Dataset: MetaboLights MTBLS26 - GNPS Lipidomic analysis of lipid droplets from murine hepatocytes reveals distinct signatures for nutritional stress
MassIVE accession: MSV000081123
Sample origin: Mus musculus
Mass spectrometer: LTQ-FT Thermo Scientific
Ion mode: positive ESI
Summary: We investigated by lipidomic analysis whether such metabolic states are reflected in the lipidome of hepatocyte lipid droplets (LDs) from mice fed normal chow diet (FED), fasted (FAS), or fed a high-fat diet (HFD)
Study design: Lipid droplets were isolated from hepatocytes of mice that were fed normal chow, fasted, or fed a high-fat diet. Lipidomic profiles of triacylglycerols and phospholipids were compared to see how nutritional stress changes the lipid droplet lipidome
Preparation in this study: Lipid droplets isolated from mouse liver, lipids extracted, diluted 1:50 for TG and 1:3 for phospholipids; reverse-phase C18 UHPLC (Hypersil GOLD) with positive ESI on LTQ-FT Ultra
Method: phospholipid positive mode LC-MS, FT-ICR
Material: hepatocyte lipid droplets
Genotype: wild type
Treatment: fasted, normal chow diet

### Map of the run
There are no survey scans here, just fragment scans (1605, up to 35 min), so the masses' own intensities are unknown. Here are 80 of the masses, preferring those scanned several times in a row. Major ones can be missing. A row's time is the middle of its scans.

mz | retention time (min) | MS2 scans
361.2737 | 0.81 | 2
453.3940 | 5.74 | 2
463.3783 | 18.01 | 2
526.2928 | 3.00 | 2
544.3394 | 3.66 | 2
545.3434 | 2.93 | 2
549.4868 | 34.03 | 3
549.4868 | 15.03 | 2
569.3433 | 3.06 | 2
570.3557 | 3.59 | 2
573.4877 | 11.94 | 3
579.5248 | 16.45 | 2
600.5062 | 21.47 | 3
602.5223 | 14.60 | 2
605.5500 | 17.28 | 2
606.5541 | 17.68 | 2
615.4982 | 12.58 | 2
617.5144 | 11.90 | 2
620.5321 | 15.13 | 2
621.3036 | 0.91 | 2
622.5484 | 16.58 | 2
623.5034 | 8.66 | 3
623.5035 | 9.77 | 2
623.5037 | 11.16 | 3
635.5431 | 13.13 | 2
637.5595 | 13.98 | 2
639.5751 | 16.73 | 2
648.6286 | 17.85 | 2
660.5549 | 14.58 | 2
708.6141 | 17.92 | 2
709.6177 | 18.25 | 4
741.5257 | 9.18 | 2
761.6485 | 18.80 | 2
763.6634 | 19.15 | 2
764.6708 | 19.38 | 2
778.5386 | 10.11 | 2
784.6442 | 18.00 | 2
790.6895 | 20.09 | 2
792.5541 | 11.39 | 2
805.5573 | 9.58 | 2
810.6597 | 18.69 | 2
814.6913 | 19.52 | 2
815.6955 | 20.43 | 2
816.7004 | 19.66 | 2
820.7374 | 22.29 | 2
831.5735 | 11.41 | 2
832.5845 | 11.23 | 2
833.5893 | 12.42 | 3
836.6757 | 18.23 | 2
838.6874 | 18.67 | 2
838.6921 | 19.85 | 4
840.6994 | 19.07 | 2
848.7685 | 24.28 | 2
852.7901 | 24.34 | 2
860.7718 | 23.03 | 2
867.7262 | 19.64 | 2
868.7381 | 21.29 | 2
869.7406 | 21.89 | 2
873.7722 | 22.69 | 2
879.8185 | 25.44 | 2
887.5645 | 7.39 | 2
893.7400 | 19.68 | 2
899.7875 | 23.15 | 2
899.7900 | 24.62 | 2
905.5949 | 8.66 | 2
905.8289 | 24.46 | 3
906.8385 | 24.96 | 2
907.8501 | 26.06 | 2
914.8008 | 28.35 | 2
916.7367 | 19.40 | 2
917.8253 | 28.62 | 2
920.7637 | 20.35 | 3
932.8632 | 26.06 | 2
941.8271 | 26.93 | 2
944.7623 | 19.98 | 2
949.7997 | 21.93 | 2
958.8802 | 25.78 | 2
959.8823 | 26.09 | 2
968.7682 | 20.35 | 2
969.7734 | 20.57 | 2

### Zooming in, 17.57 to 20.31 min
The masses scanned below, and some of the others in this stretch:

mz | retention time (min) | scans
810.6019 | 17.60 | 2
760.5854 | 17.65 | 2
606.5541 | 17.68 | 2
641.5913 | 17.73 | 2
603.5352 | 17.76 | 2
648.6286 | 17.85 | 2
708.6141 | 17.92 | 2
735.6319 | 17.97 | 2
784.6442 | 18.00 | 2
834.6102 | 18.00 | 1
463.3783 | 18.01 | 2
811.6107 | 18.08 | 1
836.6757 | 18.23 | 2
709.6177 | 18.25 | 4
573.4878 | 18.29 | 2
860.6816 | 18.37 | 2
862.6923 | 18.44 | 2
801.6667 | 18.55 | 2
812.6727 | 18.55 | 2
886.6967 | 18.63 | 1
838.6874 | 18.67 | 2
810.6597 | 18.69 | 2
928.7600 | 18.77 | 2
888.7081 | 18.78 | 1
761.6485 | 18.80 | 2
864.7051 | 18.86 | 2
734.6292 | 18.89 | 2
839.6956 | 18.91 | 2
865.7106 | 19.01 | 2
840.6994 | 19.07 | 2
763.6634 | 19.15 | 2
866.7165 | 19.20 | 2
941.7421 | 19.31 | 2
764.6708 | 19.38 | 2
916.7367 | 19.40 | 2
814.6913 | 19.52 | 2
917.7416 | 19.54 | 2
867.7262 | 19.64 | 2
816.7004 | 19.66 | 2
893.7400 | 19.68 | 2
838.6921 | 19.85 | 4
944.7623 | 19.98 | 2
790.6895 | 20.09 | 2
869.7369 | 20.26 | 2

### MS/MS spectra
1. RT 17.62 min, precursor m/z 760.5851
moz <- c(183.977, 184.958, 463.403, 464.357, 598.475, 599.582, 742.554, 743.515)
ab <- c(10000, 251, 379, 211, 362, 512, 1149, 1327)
Tentatively the lipid PC 34:1 (C42H83NO8P, [M]+). Estimated probability 0.61.
Peak formulas, by exact mass:
  599.582 = C41H75O2+

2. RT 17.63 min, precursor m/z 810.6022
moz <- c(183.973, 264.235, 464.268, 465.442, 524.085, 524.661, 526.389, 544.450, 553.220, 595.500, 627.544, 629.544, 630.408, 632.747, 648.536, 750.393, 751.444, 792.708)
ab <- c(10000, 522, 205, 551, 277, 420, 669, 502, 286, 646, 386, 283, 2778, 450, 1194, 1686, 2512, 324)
Ion formula probably C46H85NO8P+. This scan alone may not settle the call. Much of the strong signal is not assigned to this ion.

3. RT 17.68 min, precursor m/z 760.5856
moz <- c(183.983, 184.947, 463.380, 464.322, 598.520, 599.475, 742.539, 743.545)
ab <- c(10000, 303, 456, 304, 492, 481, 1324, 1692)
Ion formula probably C42H83NO8P+. This scan alone may not settle the call. Much of the strong signal is not assigned to this ion.

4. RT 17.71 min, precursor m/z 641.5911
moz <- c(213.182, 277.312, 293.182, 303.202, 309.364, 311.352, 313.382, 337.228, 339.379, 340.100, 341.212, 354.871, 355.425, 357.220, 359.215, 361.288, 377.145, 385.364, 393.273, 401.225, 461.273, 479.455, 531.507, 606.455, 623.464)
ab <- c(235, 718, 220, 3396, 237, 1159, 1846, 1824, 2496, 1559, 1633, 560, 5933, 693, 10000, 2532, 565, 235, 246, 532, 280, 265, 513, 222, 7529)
Ion formula probably C39H78NO5+. What was isolated is the M+1 isotope of that ion.

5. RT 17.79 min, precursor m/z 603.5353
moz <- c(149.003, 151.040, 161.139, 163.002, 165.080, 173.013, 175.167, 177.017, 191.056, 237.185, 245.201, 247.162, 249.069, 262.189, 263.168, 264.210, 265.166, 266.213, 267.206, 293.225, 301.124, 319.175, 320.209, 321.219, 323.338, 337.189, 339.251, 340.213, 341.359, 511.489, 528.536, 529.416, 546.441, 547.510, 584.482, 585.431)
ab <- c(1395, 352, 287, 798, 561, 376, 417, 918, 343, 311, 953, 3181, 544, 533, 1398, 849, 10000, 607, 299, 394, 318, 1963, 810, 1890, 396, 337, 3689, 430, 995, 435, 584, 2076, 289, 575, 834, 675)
Ion formula probably C39H71O4+. This scan alone may not settle the call. Much of the strong signal is not assigned to this ion.

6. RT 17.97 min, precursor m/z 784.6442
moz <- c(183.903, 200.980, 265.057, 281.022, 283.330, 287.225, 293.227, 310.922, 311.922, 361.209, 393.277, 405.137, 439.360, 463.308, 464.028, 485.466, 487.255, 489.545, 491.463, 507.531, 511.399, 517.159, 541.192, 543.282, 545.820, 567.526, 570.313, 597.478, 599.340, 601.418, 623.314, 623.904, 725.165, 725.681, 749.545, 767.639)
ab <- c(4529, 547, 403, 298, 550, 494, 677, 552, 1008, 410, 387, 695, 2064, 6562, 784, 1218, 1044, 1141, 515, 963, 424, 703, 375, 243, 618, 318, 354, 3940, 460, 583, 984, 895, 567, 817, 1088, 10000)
Ion formula probably C49H86NO6+. Estimated probability 0.56.
Peak formulas, by exact mass:
  293.227 = C22H29+
  439.360 = C30H47O2+
  463.308 = C27H43O6+
  491.463 = C36H59+
  511.399 = C30H55O6+

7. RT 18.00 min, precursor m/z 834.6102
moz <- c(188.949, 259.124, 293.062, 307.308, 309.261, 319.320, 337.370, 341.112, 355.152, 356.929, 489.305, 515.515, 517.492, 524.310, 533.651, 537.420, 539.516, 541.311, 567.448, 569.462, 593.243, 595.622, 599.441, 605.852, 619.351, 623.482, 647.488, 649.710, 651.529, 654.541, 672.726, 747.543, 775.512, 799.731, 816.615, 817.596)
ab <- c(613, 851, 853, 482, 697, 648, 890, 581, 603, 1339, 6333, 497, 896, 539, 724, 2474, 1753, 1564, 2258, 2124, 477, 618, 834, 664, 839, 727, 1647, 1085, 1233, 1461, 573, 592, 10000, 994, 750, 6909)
Ion formula probably C47H90KNO6P+. This ion alone may not settle the call.

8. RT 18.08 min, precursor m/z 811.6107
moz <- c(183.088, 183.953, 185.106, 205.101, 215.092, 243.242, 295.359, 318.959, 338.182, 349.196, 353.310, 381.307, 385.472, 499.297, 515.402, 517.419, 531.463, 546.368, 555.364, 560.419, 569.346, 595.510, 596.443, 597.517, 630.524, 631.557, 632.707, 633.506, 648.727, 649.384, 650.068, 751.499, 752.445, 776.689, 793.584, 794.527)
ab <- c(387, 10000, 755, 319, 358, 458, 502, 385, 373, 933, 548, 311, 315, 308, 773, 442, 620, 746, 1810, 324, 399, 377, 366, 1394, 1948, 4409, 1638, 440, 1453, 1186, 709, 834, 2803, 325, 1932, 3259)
Ion formula probably C46H85NO8P+. What was isolated is the M+1 isotope of that ion.

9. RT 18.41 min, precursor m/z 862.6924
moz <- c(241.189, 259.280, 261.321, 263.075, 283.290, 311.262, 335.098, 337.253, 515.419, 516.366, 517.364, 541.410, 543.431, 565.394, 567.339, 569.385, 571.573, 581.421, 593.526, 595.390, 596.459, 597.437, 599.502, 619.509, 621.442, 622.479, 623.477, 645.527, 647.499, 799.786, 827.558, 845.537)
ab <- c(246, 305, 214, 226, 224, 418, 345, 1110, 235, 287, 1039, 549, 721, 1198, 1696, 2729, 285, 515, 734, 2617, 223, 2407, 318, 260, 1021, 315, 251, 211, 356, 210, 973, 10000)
Ion formula probably C55H92NO6+. Much of the strong signal is not assigned to this ion.

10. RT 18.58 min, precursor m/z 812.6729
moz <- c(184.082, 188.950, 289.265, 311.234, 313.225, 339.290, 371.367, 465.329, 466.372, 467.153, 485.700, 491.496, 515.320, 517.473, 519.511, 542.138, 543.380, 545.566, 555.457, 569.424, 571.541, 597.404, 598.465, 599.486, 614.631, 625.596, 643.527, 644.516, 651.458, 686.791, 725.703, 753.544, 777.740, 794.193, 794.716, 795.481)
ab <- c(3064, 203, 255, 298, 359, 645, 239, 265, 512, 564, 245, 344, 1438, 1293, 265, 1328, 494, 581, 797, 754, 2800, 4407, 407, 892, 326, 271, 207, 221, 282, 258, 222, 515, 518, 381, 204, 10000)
Ion formula probably C51H90NO6+. This scan alone may not settle the call. Much of the strong signal is not assigned to this ion.

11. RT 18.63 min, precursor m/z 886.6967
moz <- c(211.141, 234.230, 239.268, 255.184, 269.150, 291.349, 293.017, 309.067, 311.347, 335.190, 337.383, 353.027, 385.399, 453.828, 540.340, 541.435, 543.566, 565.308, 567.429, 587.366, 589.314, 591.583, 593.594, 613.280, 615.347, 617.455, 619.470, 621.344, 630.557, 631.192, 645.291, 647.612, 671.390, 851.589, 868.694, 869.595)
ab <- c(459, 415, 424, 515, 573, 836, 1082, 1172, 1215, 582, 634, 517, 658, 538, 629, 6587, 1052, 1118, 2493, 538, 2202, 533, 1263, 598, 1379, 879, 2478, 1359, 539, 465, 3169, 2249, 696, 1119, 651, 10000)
Ion formula probably C55H93NNaO6+. This ion alone may not settle the call. Much of the strong signal is not assigned to this ion.

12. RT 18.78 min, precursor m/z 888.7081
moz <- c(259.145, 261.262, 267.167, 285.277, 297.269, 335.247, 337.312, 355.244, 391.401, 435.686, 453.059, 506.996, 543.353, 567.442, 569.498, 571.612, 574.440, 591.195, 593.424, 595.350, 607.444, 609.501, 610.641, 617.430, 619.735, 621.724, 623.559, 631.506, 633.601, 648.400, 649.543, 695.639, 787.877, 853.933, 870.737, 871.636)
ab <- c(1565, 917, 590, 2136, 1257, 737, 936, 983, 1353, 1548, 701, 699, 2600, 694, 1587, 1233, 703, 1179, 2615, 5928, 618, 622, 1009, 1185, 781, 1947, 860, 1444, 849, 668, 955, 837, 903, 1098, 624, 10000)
Ion formula probably C57H94NO6+. Much of the strong signal is not assigned to this ion.

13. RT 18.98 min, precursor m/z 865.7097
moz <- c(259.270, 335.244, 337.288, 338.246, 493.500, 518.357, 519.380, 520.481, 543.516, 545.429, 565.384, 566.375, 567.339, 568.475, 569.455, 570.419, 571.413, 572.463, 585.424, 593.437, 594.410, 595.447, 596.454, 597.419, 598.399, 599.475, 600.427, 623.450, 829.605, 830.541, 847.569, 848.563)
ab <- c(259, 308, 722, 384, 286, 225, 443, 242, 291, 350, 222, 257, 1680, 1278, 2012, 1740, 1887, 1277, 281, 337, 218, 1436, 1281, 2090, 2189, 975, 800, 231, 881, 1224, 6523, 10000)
Ion formula probably C55H94NO6+. What was isolated is the M+1 isotope of that ion.

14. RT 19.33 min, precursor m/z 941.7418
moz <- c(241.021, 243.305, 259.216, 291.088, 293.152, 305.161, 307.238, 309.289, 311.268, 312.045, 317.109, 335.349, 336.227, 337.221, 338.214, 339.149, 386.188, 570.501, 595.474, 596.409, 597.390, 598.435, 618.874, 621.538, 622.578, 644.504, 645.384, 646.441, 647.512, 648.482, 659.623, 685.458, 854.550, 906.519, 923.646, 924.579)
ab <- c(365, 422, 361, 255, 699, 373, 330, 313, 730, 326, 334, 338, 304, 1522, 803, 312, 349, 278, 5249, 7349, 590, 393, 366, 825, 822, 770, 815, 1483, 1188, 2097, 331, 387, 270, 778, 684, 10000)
Ion formula probably C61H98NO6+. What was isolated is the M+1 isotope of that ion. Estimated probability 0.65.

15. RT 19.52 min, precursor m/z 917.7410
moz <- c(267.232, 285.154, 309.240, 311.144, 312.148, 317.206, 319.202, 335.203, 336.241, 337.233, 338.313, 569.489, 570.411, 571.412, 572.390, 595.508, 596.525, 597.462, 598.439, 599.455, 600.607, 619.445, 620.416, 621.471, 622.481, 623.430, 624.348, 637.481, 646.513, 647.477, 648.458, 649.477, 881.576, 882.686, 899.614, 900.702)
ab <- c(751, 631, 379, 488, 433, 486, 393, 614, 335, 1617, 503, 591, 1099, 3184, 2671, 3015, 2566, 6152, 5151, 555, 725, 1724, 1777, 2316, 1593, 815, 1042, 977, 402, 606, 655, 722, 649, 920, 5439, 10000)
Ion formula probably C59H98NO6+. What was isolated is the M+1 isotope of that ion. Estimated probability 0.61.

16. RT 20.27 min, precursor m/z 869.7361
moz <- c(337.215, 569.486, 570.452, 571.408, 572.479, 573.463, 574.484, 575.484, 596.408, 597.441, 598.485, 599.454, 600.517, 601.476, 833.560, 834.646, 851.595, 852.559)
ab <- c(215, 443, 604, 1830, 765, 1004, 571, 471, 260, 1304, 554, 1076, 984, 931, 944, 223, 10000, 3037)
Ion formula probably C55H98NO6+. What was isolated is the M+1 isotope of that ion.

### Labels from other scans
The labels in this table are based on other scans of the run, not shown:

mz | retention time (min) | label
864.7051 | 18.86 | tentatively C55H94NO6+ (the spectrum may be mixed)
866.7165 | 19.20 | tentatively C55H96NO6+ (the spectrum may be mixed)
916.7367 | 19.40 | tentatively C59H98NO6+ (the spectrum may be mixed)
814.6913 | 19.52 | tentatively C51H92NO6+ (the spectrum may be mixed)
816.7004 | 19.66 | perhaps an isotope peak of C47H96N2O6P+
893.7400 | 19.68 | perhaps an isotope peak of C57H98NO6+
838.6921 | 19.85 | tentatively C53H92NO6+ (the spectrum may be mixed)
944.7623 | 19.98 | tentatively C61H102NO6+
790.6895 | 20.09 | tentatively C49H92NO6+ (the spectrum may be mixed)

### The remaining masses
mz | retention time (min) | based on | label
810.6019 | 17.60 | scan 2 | tentatively C46H85NO8P+ (the spectrum may be mixed)
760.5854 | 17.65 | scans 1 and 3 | tentatively PC 34:1, C42H83NO8P [M]+
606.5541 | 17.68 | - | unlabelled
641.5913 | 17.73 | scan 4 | perhaps an isotope peak of C39H78NO5+
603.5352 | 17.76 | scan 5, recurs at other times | tentatively C39H71O4+ (the spectrum may be mixed) (perhaps background, or a peak's tail)
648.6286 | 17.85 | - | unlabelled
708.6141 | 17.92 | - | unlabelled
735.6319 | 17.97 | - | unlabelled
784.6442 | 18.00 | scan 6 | tentatively C49H86NO6+
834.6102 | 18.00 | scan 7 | tentatively C47H90KNO6P+
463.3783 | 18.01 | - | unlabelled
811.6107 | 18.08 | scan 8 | perhaps an isotope peak of C46H85NO8P+
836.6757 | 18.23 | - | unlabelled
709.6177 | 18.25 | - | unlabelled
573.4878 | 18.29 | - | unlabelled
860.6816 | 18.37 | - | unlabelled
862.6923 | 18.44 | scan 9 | tentatively C55H92NO6+ (the spectrum may be mixed)
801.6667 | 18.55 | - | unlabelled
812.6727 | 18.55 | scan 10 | tentatively C51H90NO6+ (the spectrum may be mixed)
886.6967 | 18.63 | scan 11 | tentatively C55H93NNaO6+ (the spectrum may be mixed)
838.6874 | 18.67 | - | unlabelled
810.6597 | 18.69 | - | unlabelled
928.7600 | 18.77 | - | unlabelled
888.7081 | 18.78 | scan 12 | tentatively C57H94NO6+ (the spectrum may be mixed)
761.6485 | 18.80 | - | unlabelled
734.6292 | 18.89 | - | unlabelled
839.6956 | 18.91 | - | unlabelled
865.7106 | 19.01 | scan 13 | perhaps an isotope peak of C55H94NO6+
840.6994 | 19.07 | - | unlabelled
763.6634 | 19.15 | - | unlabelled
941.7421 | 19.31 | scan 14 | perhaps an isotope peak of C61H98NO6+
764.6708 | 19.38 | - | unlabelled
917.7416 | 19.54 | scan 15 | perhaps an isotope peak of C59H98NO6+
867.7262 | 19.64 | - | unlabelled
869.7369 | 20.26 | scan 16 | perhaps an isotope peak of C55H98NO6+